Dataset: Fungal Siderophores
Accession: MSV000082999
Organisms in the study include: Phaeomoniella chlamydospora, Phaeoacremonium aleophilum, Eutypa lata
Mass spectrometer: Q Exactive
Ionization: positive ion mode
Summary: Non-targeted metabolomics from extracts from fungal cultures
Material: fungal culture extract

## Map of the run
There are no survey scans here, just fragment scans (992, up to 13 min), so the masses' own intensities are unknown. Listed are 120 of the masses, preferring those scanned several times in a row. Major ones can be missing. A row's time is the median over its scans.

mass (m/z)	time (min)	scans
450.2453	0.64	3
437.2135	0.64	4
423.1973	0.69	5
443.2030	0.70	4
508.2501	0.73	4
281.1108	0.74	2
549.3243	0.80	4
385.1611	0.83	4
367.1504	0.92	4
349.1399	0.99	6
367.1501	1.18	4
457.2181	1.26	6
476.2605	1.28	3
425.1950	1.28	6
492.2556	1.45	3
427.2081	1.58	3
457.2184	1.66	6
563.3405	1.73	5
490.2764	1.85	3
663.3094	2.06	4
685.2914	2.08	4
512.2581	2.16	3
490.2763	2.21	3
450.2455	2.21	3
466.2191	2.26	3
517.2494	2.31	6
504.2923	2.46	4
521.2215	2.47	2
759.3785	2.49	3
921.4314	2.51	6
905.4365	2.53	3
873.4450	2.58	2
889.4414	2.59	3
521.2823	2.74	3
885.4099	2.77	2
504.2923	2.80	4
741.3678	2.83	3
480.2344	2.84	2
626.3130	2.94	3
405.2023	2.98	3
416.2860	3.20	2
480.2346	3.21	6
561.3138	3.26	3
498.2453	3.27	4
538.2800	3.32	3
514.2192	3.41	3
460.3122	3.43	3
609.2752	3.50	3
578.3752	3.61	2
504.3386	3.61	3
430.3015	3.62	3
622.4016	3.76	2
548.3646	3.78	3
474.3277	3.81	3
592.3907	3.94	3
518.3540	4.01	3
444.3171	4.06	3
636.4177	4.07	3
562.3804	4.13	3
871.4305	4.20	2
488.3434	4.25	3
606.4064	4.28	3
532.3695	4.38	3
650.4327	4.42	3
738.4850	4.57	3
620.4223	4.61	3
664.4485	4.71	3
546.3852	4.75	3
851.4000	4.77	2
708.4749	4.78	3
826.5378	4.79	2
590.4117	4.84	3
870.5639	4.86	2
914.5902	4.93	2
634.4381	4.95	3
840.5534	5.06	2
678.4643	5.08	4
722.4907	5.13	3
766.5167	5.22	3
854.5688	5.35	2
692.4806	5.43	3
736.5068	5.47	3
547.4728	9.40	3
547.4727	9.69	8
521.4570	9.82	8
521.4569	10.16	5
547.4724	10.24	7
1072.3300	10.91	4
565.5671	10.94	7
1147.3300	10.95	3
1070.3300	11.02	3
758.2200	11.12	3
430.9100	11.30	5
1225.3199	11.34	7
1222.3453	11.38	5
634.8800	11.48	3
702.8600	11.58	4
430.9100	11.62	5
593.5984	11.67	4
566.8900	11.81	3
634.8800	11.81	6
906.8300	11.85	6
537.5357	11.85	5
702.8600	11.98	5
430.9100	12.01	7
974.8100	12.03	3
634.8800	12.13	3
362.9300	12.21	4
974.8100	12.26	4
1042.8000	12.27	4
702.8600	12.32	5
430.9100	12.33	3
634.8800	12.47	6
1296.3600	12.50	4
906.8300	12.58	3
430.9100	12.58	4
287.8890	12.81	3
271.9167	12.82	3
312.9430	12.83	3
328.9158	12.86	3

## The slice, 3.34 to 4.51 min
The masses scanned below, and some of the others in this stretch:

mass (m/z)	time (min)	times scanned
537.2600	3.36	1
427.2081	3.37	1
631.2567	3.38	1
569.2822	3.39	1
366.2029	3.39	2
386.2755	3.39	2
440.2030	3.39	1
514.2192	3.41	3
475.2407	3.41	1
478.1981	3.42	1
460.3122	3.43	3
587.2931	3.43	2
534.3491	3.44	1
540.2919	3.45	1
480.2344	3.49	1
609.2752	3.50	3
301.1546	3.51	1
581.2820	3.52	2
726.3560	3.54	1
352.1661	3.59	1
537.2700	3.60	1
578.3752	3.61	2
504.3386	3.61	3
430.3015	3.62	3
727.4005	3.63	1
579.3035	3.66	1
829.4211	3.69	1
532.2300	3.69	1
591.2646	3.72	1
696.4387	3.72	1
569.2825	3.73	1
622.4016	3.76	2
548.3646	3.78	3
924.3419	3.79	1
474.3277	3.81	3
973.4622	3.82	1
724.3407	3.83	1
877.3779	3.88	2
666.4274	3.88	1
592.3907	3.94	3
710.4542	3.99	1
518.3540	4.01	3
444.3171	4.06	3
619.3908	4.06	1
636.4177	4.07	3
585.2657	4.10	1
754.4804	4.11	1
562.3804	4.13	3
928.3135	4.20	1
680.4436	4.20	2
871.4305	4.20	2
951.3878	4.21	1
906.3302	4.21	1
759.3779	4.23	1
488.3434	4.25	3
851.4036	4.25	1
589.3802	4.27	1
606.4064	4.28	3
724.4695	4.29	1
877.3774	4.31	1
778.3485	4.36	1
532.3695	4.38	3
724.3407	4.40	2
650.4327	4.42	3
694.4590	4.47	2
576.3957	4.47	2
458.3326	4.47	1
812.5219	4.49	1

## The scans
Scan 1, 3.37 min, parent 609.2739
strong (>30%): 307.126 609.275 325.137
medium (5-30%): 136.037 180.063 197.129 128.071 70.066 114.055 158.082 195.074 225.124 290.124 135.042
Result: Likely formula C26H42N4O11 ([M+Na]+, ion C26H42N4NaO11+). Confidence 0.78.
Ranked candidates for C26H42N4O11 [M+Na]+:
CC(=O)NC(CCCN(O)C(=O)C=C(C)CCOC(=O)C(CCCN(O)C(=O)C=C(C)CCO)NC(C)=O)C(=O)O (in silico) 22%
not listed 78%
Annotated peaks:
609.275: precursor
158.082: C7H12NO3+
135.042: C6H8NaO2+
128.071: C6H10NO2+
114.055: C5H8NO2+
70.066: C4H8N+

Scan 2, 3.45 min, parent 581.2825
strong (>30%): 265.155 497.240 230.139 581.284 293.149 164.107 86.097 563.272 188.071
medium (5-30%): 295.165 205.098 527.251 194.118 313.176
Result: Ranked ion formulas (unconfirmed): C27H41N4O10+, score 0.20; C32H41N2O8+, score 0.12. Precursor loses H2O to 563.272, 3 H2O to 527.251. Low-mass fragments fit 86.097 C5H12N+. Possible markers: 86.097 (leucine or isoleucine immonium).

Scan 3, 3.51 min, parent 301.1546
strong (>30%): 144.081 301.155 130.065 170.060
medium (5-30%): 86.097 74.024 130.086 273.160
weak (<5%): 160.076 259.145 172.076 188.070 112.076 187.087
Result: The ion is C17H21N2O3+. Confidence 0.99.
Annotated peaks:
301.155: precursor
273.160: C16H21N2O2+ (CO lost)
170.060: C11H8NO+ (C6H13NO2 lost)
160.076: C10H10NO+ (C7H11NO2 lost)
144.081: C10H10N+ (C7H11NO3 lost)
130.086: C6H12NO2+ (C11H9NO lost)
130.065: C9H8N+ (C8H13NO3 lost)
86.097: C5H12N+
74.024: C2H4NO2+

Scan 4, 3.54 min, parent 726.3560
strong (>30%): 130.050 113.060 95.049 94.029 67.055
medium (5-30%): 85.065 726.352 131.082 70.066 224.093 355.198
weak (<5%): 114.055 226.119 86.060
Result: Best ion formula, uncertain: C33H52N5O13+. Confidence 0.58.
Annotated peaks:
726.352: precursor
131.082: C5H11N2O2+
130.050: C5H8NO3+
114.055: C5H8NO2+
113.060: C6H9O2+
95.049: C6H7O+
94.029: C5H4NO+
85.065: C5H9O+
70.066: C4H8N+
67.055: C5H7+

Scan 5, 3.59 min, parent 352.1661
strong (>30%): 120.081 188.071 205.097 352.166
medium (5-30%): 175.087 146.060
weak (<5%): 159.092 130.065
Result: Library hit: H-phe-trp-oh; C20H21N3O3; [M+H]+; NC(Cc1ccccc1)C(=O)NC(Cc1c[nH]c2ccccc12)C(=O)O.
Annotated peaks:
352.166: precursor
205.097: C11H13N2O2+ from *NC(Cc1c[nH]c2ccccc12)C(=O)O
188.071: C11H10NO2+ from *C(Cc1c[nH]c2ccccc12)C(=O)O
175.087: C10H11N2O+ (C10H11NO2 lost)
159.092: C10H11N2+ tryptophan immonium
146.060: C9H8NO+
130.065: C9H8N+ indolylmethyl (quinolinium)
120.081: C8H10N+ phenylalanine immonium

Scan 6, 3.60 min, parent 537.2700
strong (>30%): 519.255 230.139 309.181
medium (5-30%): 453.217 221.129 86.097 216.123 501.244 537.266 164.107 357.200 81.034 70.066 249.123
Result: Low-mass fragments fit 86.097 C5H12N+, 70.066 C4H8N+. Possible markers: 86.097 (leucine or isoleucine immonium).

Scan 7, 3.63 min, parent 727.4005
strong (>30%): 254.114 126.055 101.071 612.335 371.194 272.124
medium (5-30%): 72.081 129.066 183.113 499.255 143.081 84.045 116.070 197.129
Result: Ranked ion formulas (unconfirmed): C32H55N8O11+, score 0.13. Low-mass fragments fit 116.070 C5H10NO2+, 101.071 C4H9N2O+, 84.045 C4H6NO+, 72.081 C4H10N+.

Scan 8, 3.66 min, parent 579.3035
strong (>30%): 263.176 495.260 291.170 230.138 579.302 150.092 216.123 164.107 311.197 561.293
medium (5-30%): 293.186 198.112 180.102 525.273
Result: Likely formula C28H42N4O9 ([M+H]+, ion C28H43N4O9+). Confidence 0.94. Class: Carboxylic acids and derivatives.
Annotated peaks:
579.302: precursor
561.293: C28H41N4O8+ (H2O lost)
525.273: C28H37N4O6+ (3 H2O lost)
311.197: C16H27N2O4+
293.186: C16H25N2O3+
291.170: C16H23N2O3+
263.176: C15H23N2O2+
230.138: C11H20NO4+
216.123: C10H18NO4+
198.112: C10H16NO3+
180.102: C10H14NO2+
164.107: C10H14NO+
150.092: C9H12NO+

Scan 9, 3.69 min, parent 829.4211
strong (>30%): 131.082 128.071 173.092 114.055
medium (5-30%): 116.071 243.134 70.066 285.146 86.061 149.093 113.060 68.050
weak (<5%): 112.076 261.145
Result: Low-mass fragments fit 116.071 C5H10NO2+, 114.055 C5H8NO2+, 86.061 C4H8NO+, 70.066 C4H8N+, 68.050 C4H6N+. Possible markers: 70.066 (proline immonium).

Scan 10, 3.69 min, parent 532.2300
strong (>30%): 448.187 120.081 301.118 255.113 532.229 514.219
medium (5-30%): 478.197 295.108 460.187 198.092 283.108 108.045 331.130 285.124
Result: Ranked ion formulas (unconfirmed): C24H39NO10P+, score 0.67; C26H34N3O9+, score 0.17; C29H35NNaO7+, score 0.09. The first would be C24H38NO10P as [M+H]+. If C24H39NO10P+: peaks explained: 514.219 C24H37NO9P+, 460.187 C24H31NO6P+, 448.187 C23H31NO6P+, 331.130 C15H24O6P+, 301.118 C14H22O5P+, 295.108 C15H20O4P+, 285.124 C14H22O4P+, 283.108 C14H20O4P+, 255.113 C13H20O3P+, 198.092 C13H12NO+, 120.081 C8H10N+, 108.045 C6H6NO+. Precursor loses H2O to 514.219, 3 H2O to 478.197.

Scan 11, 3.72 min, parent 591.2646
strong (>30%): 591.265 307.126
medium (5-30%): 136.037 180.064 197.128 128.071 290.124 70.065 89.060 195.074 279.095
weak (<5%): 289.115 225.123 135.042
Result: Low-mass fragments fit 89.060 C4H9O2+, 70.065 C4H8N+.

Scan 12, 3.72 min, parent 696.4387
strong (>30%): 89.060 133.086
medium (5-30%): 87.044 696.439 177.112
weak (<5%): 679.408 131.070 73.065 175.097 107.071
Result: [M+NH4]+ of C30H62O16, probably HO-PEG15-OH, OCCOCCOCCOCCOCCOCCOCCOCCOCCOCCOCCOCCOCCOCCOCCO. Confidence 0.89. Class: Organooxygen compounds.
Ranked candidates for C30H62O16 [M+NH4]+:
HO-PEG15-OH, OCCOCCOCCOCCOCCOCCOCCOCCOCCOCCOCCOCCOCCOCCOCCO 89%
not listed 11%
Annotated peaks:
696.439: precursor
177.112: C8H17O4+ from *CCOCCOCCOCCO
133.086: C6H13O3+ from *CCOCCOCCO
89.060: C4H9O2+ from *CCOCCO
87.044: C4H7O2+

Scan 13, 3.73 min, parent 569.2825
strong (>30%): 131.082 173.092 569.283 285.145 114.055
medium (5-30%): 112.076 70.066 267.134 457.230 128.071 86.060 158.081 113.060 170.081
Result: Ranked ion formulas (unconfirmed): C26H41N4O10+, score 0.11; C31H41N2O8+, score 0.10. Low-mass fragments fit 114.055 C5H8NO2+, 86.060 C4H8NO+, 70.066 C4H8N+. Possible markers: 70.066 (proline immonium).

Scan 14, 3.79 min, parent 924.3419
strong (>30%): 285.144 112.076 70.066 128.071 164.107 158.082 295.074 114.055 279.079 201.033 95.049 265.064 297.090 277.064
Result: Low-mass fragments fit 114.055 C5H8NO2+, 70.066 C4H8N+. Possible markers: 70.066 (proline immonium).

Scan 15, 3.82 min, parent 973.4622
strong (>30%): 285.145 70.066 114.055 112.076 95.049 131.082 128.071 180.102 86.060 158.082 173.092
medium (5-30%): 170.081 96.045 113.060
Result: Low-mass fragments fit 114.055 C5H8NO2+, 86.060 C4H8NO+, 70.066 C4H8N+. Possible markers: 70.066 (proline immonium).

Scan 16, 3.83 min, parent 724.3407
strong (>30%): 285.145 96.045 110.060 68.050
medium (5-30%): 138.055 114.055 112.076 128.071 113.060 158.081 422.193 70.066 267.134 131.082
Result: Low-mass fragments fit 114.055 C5H8NO2+, 70.066 C4H8N+, 68.050 C4H6N+. Possible markers: 70.066 (proline immonium).

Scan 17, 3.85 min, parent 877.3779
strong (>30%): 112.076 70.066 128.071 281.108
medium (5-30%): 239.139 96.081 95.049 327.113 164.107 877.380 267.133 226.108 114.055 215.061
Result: Low-mass fragments fit 114.055 C5H8NO2+, 70.066 C4H8N+. Possible markers: 70.066 (proline immonium).

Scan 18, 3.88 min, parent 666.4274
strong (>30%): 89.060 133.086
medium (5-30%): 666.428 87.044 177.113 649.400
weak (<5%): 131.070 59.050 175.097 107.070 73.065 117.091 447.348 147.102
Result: Likely formula C29H60O15 ([M+NH4]+, ion C29H64NO15+). Confidence 0.83. Class: Organooxygen compounds.
Ranked candidates for C29H60O15 [M+NH4]+:
COCCOCCOCCOCCOCCOCCOCCOCCOCCOCCOCCOCCOCCOCCO 16%
OCCOCCOCCOCCOCCOCCOCCCOCCOCCOCCOCCOCCOCCOCCO (in silico) 6%
not listed 78%
Annotated peaks:
666.428: precursor
649.400: C29H61O15+ (NH3 lost)
177.113: C8H17O4+
133.086: C6H13O3+
131.070: C6H11O3+
89.060: C4H9O2+
87.044: C4H7O2+

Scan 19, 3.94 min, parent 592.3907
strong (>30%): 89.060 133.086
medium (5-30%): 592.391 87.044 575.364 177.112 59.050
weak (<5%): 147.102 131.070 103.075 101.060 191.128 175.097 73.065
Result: Likely formula C26H54O13 ([M+NH4]+, ion C26H58NO13+). Confidence 0.75. Class: Organooxygen compounds.
Annotated peaks:
592.391: precursor
575.364: C26H55O13+ (NH3 lost)
177.112: C8H17O4+
147.102: C7H15O3+
133.086: C6H13O3+
89.060: C4H9O2+
87.044: C4H7O2+
59.050: C3H7O+

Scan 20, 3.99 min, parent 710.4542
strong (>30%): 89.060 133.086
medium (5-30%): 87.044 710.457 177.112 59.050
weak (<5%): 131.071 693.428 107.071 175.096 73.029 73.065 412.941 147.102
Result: Likely formula C31H64O16 ([M+NH4]+, ion C31H68NO16+). Confidence 0.86.
Ranked candidates for C31H64O16 [M+NH4]+:
COCCOCCOCCOCCOCCOCCOCCOCCOCCOCCOCCOCCOCCOCCOCCO 15%
OCCOCCOCCOCCOCCOCCOCCCOCCOCCOCCOCCOCCOCCOCCOCCO (in silico) 3%
CC(COCCOCCOCCOCCOCCOCCOCCO)OCCOCCOCCOCCOCCOCCOCCO (in silico) 3%
OCCOCCOCCOCCOCCOCCOCCOCCCOCCOCCOCCOCCOCCOCCOCCO (in silico) 3%
not listed 76%
Annotated peaks:
710.457: precursor
177.112: C8H17O4+
133.086: C6H13O3+
131.071: C6H11O3+
89.060: C4H9O2+
87.044: C4H7O2+
59.050: C3H7O+

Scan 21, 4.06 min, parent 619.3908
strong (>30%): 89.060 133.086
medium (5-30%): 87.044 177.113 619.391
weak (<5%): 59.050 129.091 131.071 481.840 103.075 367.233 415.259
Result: Best ion formula, uncertain: C28H59O14+. Confidence 0.65.
Annotated peaks:
619.391: precursor
177.113: C8H17O4+
133.086: C6H13O3+
89.060: C4H9O2+
87.044: C4H7O2+
59.050: C3H7O+

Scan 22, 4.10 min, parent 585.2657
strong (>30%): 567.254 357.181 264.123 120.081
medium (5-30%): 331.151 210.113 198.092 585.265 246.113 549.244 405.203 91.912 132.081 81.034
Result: Ranked ion formulas (unconfirmed): C27H41N2O12+, score 0.37. Precursor loses H2O to 567.254. Low-mass fragments fit 132.081 C9H10N+, 120.081 C8H10N+. Possible markers: 120.081 (phenylalanine immonium).

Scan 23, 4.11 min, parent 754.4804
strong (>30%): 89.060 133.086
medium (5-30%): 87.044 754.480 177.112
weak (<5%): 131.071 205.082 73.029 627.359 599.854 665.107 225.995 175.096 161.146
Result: [M+NH4]+ of C33H68O17; a weak lead is OCCCOCCOCCOCCOCCOCCOCCOCCOCCOCCOCCOCCOCCOCCOCCOCCO or something close to it. Confidence 0.51.
Annotated peaks:
754.480: precursor
177.112: C8H17O4+
133.086: C6H13O3+
89.060: C4H9O2+
87.044: C4H7O2+

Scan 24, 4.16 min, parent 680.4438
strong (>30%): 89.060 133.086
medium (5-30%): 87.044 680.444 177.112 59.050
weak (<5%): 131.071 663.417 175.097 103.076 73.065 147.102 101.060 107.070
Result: Likely formula C30H62O15 ([M+NH4]+, ion C30H66NO15+). Confidence 0.87. Class: Organooxygen compounds.
Ranked candidates for C30H62O15 [M+NH4]+:
CCOCCOCCOCCOCCOCCOCCOCCOCCOCCOCCOCCOCCOCCOCCO 43%
OCCOCCOCCOCCOCCOCCOCCCCOCCOCCOCCOCCOCCOCCOCCO 17%
not listed 40%
Annotated peaks:
680.444: precursor
177.112: C8H17O4+
133.086: C6H13O3+
131.071: C6H11O3+
89.060: C4H9O2+
87.044: C4H7O2+
59.050: C3H7O+

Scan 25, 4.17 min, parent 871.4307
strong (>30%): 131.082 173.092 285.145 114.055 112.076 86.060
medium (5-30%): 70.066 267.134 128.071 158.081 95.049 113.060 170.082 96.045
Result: Best ion formula, uncertain: C39H63N6O16+. Confidence 0.80.
Annotated peaks:
173.092: C7H13N2O3+
170.082: C8H12NO3+
158.081: C7H12NO3+
131.082: C5H11N2O2+
128.071: C6H10NO2+
114.055: C5H8NO2+
113.060: C6H9O2+
112.076: C6H10NO+
96.045: C5H6NO+
95.049: C6H7O+
86.060: C4H8NO+
70.066: C4H8N+

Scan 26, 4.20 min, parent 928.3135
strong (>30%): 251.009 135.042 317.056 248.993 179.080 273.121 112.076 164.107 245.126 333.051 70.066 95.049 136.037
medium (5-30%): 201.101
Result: Low-mass fragments fit 70.066 C4H8N+. Possible markers: 70.066 (proline immonium).

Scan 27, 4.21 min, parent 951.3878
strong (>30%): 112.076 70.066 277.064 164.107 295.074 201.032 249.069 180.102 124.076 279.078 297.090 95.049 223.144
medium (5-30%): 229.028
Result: Low-mass fragments fit 70.066 C4H8N+. Possible markers: 70.066 (proline immonium).

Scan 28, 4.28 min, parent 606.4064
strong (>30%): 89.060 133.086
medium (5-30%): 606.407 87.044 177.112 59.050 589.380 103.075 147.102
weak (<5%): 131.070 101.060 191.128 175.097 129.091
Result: Likely formula C27H56O13 ([M+NH4]+, ion C27H60NO13+). Confidence 0.99. Class: Organooxygen compounds.
Annotated peaks:
606.407: precursor
589.380: C27H57O13+ (NH3 lost)
177.112: C8H17O4+
147.102: C7H15O3+
133.086: C6H13O3+
103.075: C5H11O2+
89.060: C4H9O2+
87.044: C4H7O2+
59.050: C3H7O+

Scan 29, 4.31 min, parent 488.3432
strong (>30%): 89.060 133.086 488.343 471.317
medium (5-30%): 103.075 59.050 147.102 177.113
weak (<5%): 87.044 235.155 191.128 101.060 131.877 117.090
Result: Likely formula C22H46O10 ([M+NH4]+, ion C22H50NO10+). Confidence 0.96. Class: Organooxygen compounds.
Ranked candidates for C22H46O10 [M+NH4]+:
CCCOCCOCCOCCOCCOCCOCCOCCOCCOCCOC 28%
COCCOCCOCCOCCOCCOCCOCCOCCOCCOC(C)C 11%
not listed 61%
Annotated peaks:
488.343: precursor
471.317: C22H47O10+ (NH3 lost)
177.113: C8H17O4+
147.102: C7H15O3+
133.086: C6H13O3+
103.075: C5H11O2+
89.060: C4H9O2+
59.050: C3H7O+

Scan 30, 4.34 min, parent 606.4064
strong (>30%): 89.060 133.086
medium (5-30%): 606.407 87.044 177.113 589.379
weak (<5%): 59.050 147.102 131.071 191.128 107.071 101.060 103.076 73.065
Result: Likely formula C27H56O13 ([M+NH4]+, ion C27H60NO13+). Confidence 0.99. Class: Organooxygen compounds.
Annotated peaks:
606.407: precursor
589.379: C27H57O13+ (NH3 lost)
177.113: C8H17O4+
147.102: C7H15O3+
133.086: C6H13O3+
89.060: C4H9O2+
87.044: C4H7O2+
59.050: C3H7O+

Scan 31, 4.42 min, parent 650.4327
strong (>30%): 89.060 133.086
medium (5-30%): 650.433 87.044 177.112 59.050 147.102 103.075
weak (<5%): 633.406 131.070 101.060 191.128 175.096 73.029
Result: Likely formula C29H60O14 ([M+NH4]+, ion C29H64NO14+). Confidence 0.92. Class: Organooxygen compounds.
Annotated peaks:
650.433: precursor
633.406: C29H61O14+ (NH3 lost)
177.112: C8H17O4+
147.102: C7H15O3+
133.086: C6H13O3+
131.070: C6H11O3+
103.075: C5H11O2+
89.060: C4H9O2+
87.044: C4H7O2+
59.050: C3H7O+

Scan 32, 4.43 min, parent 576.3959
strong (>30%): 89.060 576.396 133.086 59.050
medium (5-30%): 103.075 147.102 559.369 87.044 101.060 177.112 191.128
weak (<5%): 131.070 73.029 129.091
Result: Likely formula C26H54O12 ([M+NH4]+, ion C26H58NO12+). Confidence 0.97. Class: Organooxygen compounds.
Ranked candidates for C26H54O12 [M+NH4]+:
COCCOCCOCCOCCOCCOCCOCCOCCOCCOCCOCCOC(C)C 21%
CCCOCCOCCOCCOCCOCCOCCOCCOCCOCCOCCOCCOC 9%
CCCOCCOCCOCCOCC(COCCOCCOCCOC)OCCOCCOCCOC 4%
not listed 66%
Annotated peaks:
576.396: precursor
559.369: C26H55O12+ (NH3 lost)
191.128: C9H19O4+
177.112: C8H17O4+
147.102: C7H15O3+
133.086: C6H13O3+
103.075: C5H11O2+
101.060: C5H9O2+
89.060: C4H9O2+
87.044: C4H7O2+
59.050: C3H7O+

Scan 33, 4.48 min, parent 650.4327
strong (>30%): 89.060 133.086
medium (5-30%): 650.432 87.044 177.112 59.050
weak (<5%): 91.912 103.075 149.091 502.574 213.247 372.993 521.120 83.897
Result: Likely formula C29H60O14 ([M+NH4]+, ion C29H64NO14+). Confidence 0.91. Class: Organooxygen compounds.
Annotated peaks:
650.432: precursor
177.112: C8H17O4+
133.086: C6H13O3+
89.060: C4H9O2+
87.044: C4H7O2+
59.050: C3H7O+

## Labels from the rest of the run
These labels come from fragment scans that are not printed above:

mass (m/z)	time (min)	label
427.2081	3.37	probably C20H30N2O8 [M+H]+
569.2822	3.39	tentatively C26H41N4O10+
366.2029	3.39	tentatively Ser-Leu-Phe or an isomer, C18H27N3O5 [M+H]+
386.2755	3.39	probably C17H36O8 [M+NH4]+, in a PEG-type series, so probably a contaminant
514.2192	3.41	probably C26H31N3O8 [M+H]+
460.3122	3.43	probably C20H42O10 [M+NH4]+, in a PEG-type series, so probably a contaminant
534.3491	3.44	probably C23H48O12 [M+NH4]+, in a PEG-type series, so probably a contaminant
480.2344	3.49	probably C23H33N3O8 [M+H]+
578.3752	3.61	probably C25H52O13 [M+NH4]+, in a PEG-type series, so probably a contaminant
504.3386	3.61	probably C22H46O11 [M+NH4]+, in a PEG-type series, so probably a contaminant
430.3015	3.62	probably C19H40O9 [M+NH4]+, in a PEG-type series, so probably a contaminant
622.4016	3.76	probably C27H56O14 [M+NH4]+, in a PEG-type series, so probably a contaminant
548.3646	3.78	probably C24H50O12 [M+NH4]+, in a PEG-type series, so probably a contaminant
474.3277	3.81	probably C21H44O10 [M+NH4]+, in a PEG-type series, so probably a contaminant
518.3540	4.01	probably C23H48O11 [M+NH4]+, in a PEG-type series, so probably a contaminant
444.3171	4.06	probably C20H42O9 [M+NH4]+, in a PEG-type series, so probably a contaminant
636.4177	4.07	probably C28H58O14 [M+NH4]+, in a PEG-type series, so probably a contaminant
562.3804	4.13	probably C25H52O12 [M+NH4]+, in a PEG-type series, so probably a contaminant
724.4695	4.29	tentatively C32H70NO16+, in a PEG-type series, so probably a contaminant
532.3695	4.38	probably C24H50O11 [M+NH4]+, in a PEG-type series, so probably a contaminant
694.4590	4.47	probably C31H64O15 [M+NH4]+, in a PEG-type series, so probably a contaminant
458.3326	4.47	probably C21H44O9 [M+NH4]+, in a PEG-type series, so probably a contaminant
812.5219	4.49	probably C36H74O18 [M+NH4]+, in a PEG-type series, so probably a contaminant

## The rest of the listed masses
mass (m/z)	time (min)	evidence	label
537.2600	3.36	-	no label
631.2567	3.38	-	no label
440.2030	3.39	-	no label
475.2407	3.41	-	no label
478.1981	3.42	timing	probably [M+H-2H2O]+ of the molecule that gives 514.2192 (C26H31N3O8)
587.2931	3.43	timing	probably [M+H]+ of the molecule that gives 609.2752 (C26H42N4O11)
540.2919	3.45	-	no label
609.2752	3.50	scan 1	probably C26H42N4O11 [M+Na]+
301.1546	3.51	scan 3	C17H21N2O3+
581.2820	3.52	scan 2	no label
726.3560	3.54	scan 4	tentatively C33H52N5O13+
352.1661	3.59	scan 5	putatively H-phe-trp-oh, C20H21N3O3 [M+H]+
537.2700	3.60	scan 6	no label
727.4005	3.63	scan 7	no label
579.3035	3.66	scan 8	probably C28H42N4O9 [M+H]+
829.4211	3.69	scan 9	no label
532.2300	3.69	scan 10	no label
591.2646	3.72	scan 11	no label
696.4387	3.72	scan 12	likely HO-PEG15-OH, C30H62O16 [M+NH4]+, usually a lab contaminant
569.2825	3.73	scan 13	no label
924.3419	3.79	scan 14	no label
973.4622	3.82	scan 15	no label
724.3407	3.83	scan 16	no label
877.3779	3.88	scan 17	no label
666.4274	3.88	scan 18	probably C29H60O15 [M+NH4]+, in a PEG-type series, so probably a contaminant
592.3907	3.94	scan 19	probably C26H54O13 [M+NH4]+, in a PEG-type series, so probably a contaminant
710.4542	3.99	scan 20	probably C31H64O16 [M+NH4]+, in a PEG-type series, so probably a contaminant
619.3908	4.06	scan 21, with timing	probably [M+H]+ of the molecule that gives 636.4177 (C28H58O14), in a PEG-type series, so probably a contaminant
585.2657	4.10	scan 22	no label
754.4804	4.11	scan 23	tentatively OCCCOCCOCCOCCOCCOCCOCCOCCOCCOCCOCCOCCOCCOCCOCCOCCO or an isomer, C33H68O17 [M+NH4]+, usually a lab contaminant
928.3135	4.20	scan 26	no label
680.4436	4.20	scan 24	probably C30H62O15 [M+NH4]+, in a PEG-type series, so probably a contaminant
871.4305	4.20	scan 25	tentatively C39H63N6O16+
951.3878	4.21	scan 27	no label
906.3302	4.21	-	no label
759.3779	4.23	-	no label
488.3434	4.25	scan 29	probably C22H46O10 [M+NH4]+, in a PEG-type series, so probably a contaminant
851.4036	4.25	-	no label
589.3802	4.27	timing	probably [M+H]+ of the molecule that gives 606.4064 (C27H56O13), in a PEG-type series, so probably a contaminant
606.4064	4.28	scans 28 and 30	probably C27H56O13 [M+NH4]+, in a PEG-type series, so probably a contaminant
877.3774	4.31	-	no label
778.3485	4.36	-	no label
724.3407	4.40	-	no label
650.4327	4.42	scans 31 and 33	probably C29H60O14 [M+NH4]+, in a PEG-type series, so probably a contaminant
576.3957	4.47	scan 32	probably C26H54O12 [M+NH4]+, in a PEG-type series, so probably a contaminant

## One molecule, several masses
- At 3.41 min, 2 masses probably come from one molecule, C26H31N3O8: 514.2192 [M+H]+ and 478.1981 [M+H-2H2O]+.
- At 3.50 min, 2 masses probably come from one molecule, C26H42N4O11: 609.2752 [M+Na]+ and 587.2931 [M+H]+.
- At 4.07 min, 2 masses probably come from one molecule, C28H58O14, in a PEG-type series, so probably a contaminant: 636.4177 [M+NH4]+ and 619.3908 [M+H]+.
- At 4.28 min, 2 masses probably come from one molecule, C27H56O13, in a PEG-type series, so probably a contaminant: 606.4064 [M+NH4]+ and 589.3802 [M+H]+.